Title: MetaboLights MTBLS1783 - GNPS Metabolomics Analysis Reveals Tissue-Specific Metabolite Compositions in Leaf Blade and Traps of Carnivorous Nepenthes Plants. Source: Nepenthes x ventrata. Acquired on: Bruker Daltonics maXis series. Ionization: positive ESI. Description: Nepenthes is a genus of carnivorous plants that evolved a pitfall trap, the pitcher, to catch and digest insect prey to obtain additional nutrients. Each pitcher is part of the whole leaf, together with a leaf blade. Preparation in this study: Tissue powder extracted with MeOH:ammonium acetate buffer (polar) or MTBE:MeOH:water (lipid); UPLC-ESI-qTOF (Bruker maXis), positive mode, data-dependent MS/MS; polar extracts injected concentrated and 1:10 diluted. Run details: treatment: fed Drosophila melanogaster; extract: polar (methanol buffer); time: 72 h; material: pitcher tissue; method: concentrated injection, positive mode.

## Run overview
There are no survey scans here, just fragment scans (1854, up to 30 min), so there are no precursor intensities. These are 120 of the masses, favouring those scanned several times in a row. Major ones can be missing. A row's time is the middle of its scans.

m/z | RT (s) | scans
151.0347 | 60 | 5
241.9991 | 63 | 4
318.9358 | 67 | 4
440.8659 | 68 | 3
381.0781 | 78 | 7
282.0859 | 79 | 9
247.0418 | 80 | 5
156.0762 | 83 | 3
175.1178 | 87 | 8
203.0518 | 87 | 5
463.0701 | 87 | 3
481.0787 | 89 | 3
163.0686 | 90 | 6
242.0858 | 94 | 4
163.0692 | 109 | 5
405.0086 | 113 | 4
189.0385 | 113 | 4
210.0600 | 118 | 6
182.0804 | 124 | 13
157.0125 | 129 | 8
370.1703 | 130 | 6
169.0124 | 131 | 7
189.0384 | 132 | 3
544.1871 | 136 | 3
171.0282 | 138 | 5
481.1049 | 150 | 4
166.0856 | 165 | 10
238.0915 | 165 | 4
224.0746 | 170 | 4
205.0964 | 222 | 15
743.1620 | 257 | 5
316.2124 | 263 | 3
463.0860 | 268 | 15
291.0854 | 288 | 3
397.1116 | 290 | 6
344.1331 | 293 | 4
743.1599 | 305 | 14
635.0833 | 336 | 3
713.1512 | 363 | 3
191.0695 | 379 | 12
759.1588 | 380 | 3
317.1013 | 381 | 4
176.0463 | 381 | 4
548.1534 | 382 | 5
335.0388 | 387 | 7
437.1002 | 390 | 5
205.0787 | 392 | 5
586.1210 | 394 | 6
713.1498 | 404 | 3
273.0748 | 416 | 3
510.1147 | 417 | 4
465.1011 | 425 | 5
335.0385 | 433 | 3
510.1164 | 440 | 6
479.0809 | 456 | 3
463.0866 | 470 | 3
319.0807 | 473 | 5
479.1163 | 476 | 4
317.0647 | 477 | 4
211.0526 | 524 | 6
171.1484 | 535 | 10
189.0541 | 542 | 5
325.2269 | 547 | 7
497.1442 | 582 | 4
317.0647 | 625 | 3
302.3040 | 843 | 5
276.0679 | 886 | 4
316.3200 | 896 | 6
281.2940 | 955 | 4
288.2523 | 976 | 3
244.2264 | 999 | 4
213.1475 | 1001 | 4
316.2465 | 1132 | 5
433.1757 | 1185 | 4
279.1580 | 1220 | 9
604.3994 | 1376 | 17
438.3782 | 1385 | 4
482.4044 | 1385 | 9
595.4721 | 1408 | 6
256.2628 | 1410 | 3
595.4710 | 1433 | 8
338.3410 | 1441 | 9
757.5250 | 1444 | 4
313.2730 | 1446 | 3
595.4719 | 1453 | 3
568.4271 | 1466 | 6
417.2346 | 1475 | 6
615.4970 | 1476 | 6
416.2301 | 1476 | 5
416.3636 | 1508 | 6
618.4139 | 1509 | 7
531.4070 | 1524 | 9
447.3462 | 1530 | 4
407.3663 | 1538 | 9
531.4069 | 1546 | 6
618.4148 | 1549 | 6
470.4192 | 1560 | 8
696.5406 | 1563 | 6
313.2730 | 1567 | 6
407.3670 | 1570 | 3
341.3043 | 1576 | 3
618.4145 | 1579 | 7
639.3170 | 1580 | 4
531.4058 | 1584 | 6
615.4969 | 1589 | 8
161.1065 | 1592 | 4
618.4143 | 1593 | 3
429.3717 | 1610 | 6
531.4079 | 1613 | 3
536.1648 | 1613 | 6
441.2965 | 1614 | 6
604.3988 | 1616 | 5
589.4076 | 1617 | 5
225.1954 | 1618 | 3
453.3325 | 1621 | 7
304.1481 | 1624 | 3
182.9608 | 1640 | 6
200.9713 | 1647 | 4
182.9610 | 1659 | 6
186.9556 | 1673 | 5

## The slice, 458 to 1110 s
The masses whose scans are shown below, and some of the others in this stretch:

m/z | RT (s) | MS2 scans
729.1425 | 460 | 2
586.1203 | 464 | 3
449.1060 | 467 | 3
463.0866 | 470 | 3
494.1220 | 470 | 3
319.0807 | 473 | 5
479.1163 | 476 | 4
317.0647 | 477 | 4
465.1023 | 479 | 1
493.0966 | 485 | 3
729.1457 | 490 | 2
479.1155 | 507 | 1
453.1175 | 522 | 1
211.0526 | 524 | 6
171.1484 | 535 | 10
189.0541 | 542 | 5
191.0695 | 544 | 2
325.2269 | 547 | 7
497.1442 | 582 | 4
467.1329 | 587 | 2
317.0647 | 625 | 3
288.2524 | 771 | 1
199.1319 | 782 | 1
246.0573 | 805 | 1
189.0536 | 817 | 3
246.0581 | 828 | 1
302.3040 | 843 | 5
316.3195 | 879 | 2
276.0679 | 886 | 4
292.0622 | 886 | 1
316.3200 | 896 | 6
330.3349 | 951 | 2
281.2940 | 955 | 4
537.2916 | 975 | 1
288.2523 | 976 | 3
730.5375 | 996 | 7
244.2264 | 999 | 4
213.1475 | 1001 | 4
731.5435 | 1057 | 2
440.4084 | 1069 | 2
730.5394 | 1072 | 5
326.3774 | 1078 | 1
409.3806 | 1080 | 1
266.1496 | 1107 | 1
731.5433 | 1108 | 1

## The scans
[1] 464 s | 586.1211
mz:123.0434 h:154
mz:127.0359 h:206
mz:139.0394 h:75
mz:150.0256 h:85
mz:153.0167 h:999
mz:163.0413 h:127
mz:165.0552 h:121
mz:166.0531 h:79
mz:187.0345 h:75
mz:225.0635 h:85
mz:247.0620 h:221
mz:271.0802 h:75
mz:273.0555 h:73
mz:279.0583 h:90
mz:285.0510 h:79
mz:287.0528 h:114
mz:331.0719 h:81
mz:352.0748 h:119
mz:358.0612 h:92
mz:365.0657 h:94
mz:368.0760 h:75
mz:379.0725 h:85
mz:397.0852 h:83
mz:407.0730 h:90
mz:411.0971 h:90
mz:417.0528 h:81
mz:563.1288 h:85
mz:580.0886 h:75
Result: Ion formula probably C24H28NO14S+. This scan alone may not settle the call. Some main peaks are unassigned, so the spectrum may be mixed.

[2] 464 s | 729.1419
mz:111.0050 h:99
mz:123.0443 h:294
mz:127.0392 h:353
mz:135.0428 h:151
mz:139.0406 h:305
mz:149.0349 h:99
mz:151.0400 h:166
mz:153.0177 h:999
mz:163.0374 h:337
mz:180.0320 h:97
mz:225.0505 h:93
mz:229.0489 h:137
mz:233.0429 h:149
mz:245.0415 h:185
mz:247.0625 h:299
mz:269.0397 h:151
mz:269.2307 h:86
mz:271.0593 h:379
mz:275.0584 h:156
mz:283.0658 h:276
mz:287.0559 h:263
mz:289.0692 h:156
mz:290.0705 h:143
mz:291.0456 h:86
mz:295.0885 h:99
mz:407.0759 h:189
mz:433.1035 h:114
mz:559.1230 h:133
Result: Likely formula C37H28O16 ([M+H]+, ion C37H29O16+). This scan alone may not settle the call.
Peak formulas, by exact mass: 559.1230 C30H23O11+; 433.1035 C28H17O5+; 407.0759 C22H15O8+; 289.0692 C15H13O6+; 283.0658 C9H15O10+; 271.0593 C15H11O5+; 233.0429 C12H9O5+; 229.0489 C13H9O4+; 153.0177 C7H5O4+; 135.0428 C8H7O2+; 127.0392 C6H7O3+; 123.0443 C7H7O2+

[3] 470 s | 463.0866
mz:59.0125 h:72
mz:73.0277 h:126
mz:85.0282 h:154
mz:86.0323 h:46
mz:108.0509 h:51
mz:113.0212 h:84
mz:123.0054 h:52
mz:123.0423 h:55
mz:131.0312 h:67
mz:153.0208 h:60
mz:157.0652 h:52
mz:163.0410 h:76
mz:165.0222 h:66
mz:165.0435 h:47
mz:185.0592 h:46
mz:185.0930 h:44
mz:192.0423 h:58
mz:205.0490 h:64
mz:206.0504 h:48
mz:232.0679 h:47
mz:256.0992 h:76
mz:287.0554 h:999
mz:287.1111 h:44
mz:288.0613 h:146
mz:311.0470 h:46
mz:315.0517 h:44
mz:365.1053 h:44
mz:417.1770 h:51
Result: Likely formula C21H18O12 ([M+H]+, ion C21H19O12+). Class: Flavonoids.
Chance of each structure for C21H18O12 [M+H]+: 0.22 Scutellarein-7-glucuronide, O=C(O)C1OC(Oc2cc3oc(-c4ccc(O)cc4)cc(=O)c3c(O)c2O)C(O)C(O)C1O; 0.13 Kaempferol 3-glucuronide, O=C(O)C1OC(Oc2c(-c3ccc(O)cc3)oc3cc(O)cc(O)c3c2=O)C(O)C(O)C1O; 0.03 Luteolin 3'-o-glucuronide, O=C(O)C1OC(Oc2cc(-c3cc(=O)c4c(O)cc(O)cc4o3)ccc2O)C(O)C(O)C1O; 0.62 something else
Peak formulas, by exact mass: 287.0554 C15H11O6+; 205.0490 C11H9O4+; 185.0592 C12H9O2+; 157.0652 C11H9O+; 85.0282 C4H5O2+; 73.0277 C3H5O2+; 59.0125 C2H3O2+

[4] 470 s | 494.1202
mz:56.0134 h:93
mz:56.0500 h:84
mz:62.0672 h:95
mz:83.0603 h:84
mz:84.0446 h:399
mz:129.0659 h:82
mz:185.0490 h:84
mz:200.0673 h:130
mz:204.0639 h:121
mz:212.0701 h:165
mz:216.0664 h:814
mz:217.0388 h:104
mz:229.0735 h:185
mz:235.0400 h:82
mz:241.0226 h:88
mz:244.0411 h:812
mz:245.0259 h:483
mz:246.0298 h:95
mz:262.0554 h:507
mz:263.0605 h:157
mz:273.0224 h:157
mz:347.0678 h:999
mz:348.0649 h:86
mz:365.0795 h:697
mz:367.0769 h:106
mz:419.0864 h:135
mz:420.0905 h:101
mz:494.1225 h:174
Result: Likely formula C21H23N3O9S ([M+H]+, ion C21H24N3O9S+). Class: Carboxylic acids and derivatives.
Chance of each structure for C21H23N3O9S [M+H]+: 0.50 CC1=C(SCC(NC(=O)CCC(N)C(=O)O)C(=O)NCC(=O)O)C(=O)c2c(O)cccc2C1=O; 0.50 something else
Peak formulas, by exact mass: 494.1225 precursor; 367.0769 C15H15N2O9+; 365.0795 C16H17N2O6S+; 348.0649 C15H14N3O5S+; 347.0678 C16H15N2O5S+; 273.0224 C10H9O9+; 262.0554 C9H12NO8+; 245.0259 C13H9O3S+; 229.0735 C7H17O6S+; 216.0664 C15H8N2+•; 204.0639 C11H10NO3+; 200.0673 C9H12O5+•; 129.0659 C5H9N2O2+; 84.0446 C4H6NO+; 83.0603 C4H7N2+; 56.0500 C3H6N+; 56.0134 C2H2NO+

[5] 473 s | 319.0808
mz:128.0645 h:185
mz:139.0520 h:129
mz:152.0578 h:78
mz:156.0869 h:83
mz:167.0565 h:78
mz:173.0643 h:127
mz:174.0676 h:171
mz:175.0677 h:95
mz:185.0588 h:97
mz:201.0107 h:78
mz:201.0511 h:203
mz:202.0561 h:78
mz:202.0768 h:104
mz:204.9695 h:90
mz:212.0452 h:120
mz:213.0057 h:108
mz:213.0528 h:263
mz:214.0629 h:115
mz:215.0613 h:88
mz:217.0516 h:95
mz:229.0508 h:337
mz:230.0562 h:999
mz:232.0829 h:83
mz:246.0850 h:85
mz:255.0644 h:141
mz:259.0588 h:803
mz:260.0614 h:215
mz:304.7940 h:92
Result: Likely formula C16H14O7 ([M+H]+, ion C16H15O7+). This scan alone may not settle the call.
Peak formulas, by exact mass: 259.0588 C14H11O5+ (C2H4O2 lost); 255.0644 C15H11O4+ (CH2O2 + H2O lost); 230.0562 C13H10O4+•; 214.0629 C13H10O3+•; 213.0528 C13H9O3+; 212.0452 C13H8O3+•; 185.0588 C12H9O2+; 174.0676 C11H10O2+•

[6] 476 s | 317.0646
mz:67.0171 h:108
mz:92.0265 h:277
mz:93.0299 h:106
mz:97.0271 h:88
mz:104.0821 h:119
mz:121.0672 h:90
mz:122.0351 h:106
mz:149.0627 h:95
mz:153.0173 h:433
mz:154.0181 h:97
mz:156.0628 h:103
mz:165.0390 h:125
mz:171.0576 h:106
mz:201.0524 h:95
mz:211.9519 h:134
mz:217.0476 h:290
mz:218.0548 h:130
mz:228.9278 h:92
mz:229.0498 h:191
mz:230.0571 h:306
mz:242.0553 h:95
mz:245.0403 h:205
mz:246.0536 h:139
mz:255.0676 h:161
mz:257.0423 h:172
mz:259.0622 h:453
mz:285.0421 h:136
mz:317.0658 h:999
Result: Composition C16H13O7+; not identified further. Possibly formed in the source.

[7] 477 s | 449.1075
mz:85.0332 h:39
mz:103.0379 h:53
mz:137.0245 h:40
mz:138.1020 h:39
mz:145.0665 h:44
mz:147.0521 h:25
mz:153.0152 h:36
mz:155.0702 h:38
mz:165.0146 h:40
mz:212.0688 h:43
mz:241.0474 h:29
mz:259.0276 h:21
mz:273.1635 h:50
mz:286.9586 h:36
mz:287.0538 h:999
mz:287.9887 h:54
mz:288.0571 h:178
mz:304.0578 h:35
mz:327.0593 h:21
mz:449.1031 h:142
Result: Composition C21H21O11+; not identified further. Class: Flavonoids.
Peak formulas, by exact mass: 449.1031 precursor; 287.0538 C15H11O6+; 103.0379 C4H7O3+

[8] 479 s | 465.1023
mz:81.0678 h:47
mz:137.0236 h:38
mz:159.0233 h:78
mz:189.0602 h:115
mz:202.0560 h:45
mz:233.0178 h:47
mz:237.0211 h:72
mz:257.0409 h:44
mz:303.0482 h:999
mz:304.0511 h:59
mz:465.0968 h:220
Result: [M]+ of C21H21O12; a weak lead is Delphinidin 3-galactoside, OCC1OC(Oc2cc3c(O)cc(O)cc3[o+]c2-c2cc(O)c(O)c(O)c2)C(O)C(O)C1O or something close to it. Class: Flavonoids.
Peak formulas, by exact mass: 465.0968 precursor; 303.0482 C15H11O7+

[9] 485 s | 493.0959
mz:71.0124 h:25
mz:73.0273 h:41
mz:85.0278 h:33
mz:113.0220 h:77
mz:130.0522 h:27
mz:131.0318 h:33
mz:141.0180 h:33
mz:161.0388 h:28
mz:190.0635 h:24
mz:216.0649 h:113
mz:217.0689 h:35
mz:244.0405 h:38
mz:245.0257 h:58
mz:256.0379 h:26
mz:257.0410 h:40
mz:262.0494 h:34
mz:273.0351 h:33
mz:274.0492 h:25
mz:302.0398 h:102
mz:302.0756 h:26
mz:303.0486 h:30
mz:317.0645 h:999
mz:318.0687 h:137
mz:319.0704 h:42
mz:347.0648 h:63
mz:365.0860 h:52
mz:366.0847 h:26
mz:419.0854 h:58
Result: Likely formula C22H20O13 ([M+H]+, ion C22H21O13+). Class: Flavonoids. This scan alone may not settle the call.
Chance of each structure for C22H20O13 [M+H]+: 0.14 Methyl quercitin glucuronide, COC(=O)C1OC(Oc2c(-c3ccc(O)c(O)c3)oc3cc(O)cc(O)c3c2=O)C(O)C(O)C1O; 0.03 CC(=O)OC1OC(Oc2c(-c3ccc(O)c(O)c3)oc3cc(O)cc(O)c3c2=O)C(O)C(O)C1O; 0.83 something else
Peak formulas, by exact mass: 365.0860 C17H17O9+; 317.0645 C16H13O7+; 302.0398 C15H10O7+•; 113.0220 C5H5O3+; 73.0273 C3H5O2+

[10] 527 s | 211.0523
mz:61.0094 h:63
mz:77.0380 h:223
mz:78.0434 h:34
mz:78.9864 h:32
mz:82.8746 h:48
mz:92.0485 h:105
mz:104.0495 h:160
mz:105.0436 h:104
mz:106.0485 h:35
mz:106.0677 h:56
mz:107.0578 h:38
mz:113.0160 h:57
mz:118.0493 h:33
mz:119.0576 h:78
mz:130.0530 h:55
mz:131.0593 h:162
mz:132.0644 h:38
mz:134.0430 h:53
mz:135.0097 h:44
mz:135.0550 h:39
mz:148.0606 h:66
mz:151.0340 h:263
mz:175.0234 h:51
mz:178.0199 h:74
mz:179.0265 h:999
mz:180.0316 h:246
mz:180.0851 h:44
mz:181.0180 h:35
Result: Likely formula C9H10N2O2S ([M+H]+, ion C9H11N2O2S+).
Peak formulas, by exact mass: 179.0265 C8H7N2OS+ (CH4O lost); 131.0593 C8H7N2+ (CH4O2S lost); 113.0160 C4H5N2S+ (C5H6O2 lost); 105.0436 C6H5N2+; 104.0495 C7H6N+; 92.0485 C6H6N+; 77.0380 C6H5+

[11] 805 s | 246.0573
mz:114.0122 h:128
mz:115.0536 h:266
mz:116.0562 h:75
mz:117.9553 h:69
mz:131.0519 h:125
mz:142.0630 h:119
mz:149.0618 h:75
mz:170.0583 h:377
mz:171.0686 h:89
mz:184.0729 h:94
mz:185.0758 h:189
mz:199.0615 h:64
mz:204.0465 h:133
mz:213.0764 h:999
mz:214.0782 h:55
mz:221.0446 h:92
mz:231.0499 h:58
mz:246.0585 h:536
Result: Losses from the precursor: C2H2O to 204.0465. By mass alone: 115.0536 C9H7+.

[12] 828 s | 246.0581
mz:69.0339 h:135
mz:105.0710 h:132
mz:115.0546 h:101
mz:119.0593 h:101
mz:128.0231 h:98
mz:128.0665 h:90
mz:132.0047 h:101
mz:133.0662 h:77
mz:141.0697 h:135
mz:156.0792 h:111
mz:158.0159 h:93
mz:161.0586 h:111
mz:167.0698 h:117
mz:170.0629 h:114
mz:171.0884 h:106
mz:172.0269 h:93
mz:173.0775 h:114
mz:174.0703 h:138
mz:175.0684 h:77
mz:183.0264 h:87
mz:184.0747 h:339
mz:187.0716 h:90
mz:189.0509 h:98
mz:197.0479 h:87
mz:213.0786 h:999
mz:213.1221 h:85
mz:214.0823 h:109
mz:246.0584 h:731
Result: Tentative formulas, best first: C13H12NO2S+, score 0.73. Assuming C13H12NO2S+: fragments: 184.0747 C12H10NO+, 183.0264 C12H7S+, 161.0586 C10H9O2+, 141.0697 C11H9+, 115.0546 C9H7+, 69.0339 C4H5O+.

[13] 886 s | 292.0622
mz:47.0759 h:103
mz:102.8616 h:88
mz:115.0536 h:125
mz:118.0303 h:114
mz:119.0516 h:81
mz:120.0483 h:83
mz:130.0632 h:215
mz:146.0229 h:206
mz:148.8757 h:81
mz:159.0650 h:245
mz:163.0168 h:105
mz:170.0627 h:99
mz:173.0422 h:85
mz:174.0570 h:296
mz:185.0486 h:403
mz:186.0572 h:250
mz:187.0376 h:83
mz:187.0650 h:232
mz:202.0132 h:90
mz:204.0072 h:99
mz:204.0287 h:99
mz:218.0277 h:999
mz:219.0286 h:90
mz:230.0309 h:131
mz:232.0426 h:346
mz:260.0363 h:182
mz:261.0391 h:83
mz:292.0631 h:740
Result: Ion formula probably C14H14NO4S+. This scan alone may not settle the call.

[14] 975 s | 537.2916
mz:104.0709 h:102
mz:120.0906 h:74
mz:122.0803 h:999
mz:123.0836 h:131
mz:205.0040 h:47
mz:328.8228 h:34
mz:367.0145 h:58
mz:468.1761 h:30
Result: By mass alone: 122.0803 C4H12NO3+, 104.0709 C4H10NO2+.

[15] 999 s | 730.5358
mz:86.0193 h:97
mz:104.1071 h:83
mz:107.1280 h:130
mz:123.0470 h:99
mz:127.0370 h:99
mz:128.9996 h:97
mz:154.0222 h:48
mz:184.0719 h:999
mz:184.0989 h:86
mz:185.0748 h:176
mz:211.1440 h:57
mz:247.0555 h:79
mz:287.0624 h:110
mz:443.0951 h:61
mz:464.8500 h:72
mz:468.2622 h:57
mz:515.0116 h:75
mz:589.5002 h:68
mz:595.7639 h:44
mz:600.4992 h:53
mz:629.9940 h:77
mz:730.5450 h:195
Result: [M+H]+ of PC 32:2, C40H76NO8P (rule-based lipid annotation).
Peak formulas, by exact mass: 600.4992 C38H66NO4+; 247.0555 C6H16O8P+; 211.1440 C9H24O3P+; 184.0719 C5H15NO4P+; 104.1071 C5H14NO+

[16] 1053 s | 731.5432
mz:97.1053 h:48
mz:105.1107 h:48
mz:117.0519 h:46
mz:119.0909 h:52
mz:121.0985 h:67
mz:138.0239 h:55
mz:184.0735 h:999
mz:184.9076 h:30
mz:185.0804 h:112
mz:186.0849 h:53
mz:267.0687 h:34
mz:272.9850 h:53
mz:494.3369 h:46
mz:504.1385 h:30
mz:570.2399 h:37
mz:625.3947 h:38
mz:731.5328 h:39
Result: Likely the lipid PC 32:2 (C40H76NO8P, [M+H]+). What was isolated is the M+1 isotope of that ion.

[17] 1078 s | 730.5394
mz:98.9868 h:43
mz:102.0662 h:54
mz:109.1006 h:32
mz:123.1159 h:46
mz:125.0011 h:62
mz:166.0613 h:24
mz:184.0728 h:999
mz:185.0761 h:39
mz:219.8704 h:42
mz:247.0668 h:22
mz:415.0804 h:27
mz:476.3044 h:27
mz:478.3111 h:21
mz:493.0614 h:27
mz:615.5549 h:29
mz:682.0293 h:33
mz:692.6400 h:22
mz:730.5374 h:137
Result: Fragments are those of a phosphatidylcholine. Mass fits PC 32:2, C40H76NO8P, as [M+H]+. Only the total of carbons and double bonds is known.
Peak formulas, by exact mass: 730.5374 precursor; 184.0728 C5H15NO4P+; 123.1159 C9H15+

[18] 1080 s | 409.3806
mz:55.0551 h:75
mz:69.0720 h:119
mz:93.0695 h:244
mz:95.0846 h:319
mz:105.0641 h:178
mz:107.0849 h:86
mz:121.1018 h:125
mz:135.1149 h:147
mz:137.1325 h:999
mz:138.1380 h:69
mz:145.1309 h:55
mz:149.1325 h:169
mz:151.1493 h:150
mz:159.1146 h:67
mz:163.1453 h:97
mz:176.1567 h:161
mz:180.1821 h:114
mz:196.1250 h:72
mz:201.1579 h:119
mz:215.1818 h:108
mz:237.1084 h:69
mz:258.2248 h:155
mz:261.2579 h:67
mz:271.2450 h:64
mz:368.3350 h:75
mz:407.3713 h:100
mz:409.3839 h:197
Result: Ion formula probably C30H49+.
Peak formulas, by exact mass: 409.3839 precursor; 261.2579 C19H33+; 149.1325 C11H17+; 137.1325 C10H17+; 107.0849 C8H11+; 95.0846 C7H11+; 93.0695 C7H9+

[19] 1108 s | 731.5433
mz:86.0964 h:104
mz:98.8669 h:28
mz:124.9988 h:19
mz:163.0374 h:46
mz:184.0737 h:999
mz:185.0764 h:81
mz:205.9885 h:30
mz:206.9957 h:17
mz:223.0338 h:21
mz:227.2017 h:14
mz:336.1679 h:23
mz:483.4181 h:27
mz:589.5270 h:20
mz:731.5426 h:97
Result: Ion formula probably C40H77NO8P+. What was isolated is the M+1 isotope of that ion.

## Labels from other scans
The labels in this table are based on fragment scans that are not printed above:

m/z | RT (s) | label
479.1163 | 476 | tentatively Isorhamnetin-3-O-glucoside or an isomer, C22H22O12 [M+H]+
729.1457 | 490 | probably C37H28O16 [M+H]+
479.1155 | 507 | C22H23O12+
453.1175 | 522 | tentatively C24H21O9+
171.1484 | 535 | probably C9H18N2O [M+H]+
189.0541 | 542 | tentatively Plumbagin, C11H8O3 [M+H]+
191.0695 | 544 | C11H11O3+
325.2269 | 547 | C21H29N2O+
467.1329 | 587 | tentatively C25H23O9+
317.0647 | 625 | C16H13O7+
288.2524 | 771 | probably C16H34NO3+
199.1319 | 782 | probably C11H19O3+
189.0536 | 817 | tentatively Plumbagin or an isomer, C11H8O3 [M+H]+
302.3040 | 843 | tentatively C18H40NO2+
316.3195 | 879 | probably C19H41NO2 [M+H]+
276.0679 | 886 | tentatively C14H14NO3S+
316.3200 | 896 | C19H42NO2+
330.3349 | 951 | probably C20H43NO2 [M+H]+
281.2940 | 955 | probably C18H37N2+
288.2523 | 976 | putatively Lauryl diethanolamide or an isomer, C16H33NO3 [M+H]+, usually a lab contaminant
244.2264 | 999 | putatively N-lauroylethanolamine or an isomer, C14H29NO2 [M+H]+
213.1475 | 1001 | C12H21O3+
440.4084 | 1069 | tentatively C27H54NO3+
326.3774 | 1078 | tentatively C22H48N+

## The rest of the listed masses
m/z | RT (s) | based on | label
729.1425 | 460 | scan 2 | probably C37H28O16 [M+H]+
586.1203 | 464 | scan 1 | tentatively C24H28NO14S+ (the spectrum may be mixed)
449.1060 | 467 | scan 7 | C21H21O11+
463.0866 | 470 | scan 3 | probably C21H18O12 [M+H]+
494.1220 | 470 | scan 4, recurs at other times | probably C21H23N3O9S [M+H]+ (perhaps background, or a peak's tail)
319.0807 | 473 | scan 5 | probably C16H14O7 [M+H]+
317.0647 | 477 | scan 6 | probably C16H13O7+
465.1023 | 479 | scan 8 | tentatively Delphinidin 3-galactoside or an isomer, C21H21O12 [M]+
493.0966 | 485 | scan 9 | probably C22H20O13 [M+H]+
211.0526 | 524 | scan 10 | probably C9H10N2O2S [M+H]+
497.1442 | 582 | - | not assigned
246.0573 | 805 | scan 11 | not assigned
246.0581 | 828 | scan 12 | not assigned
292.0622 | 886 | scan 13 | tentatively C14H14NO4S+
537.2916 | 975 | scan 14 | not assigned
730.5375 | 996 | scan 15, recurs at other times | PC 32:2, C40H76NO8P [M+H]+ (perhaps background, or a peak's tail)
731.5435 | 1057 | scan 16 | perhaps an isotope peak of C40H77NO8P+
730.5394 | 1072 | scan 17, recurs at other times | PC 32:2, C40H76NO8P [M+H]+ (perhaps background, or a peak's tail)
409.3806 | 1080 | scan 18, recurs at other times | tentatively C30H49+ (perhaps background, or a peak's tail)
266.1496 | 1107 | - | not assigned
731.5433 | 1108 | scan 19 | perhaps an isotope peak of C40H77NO8P+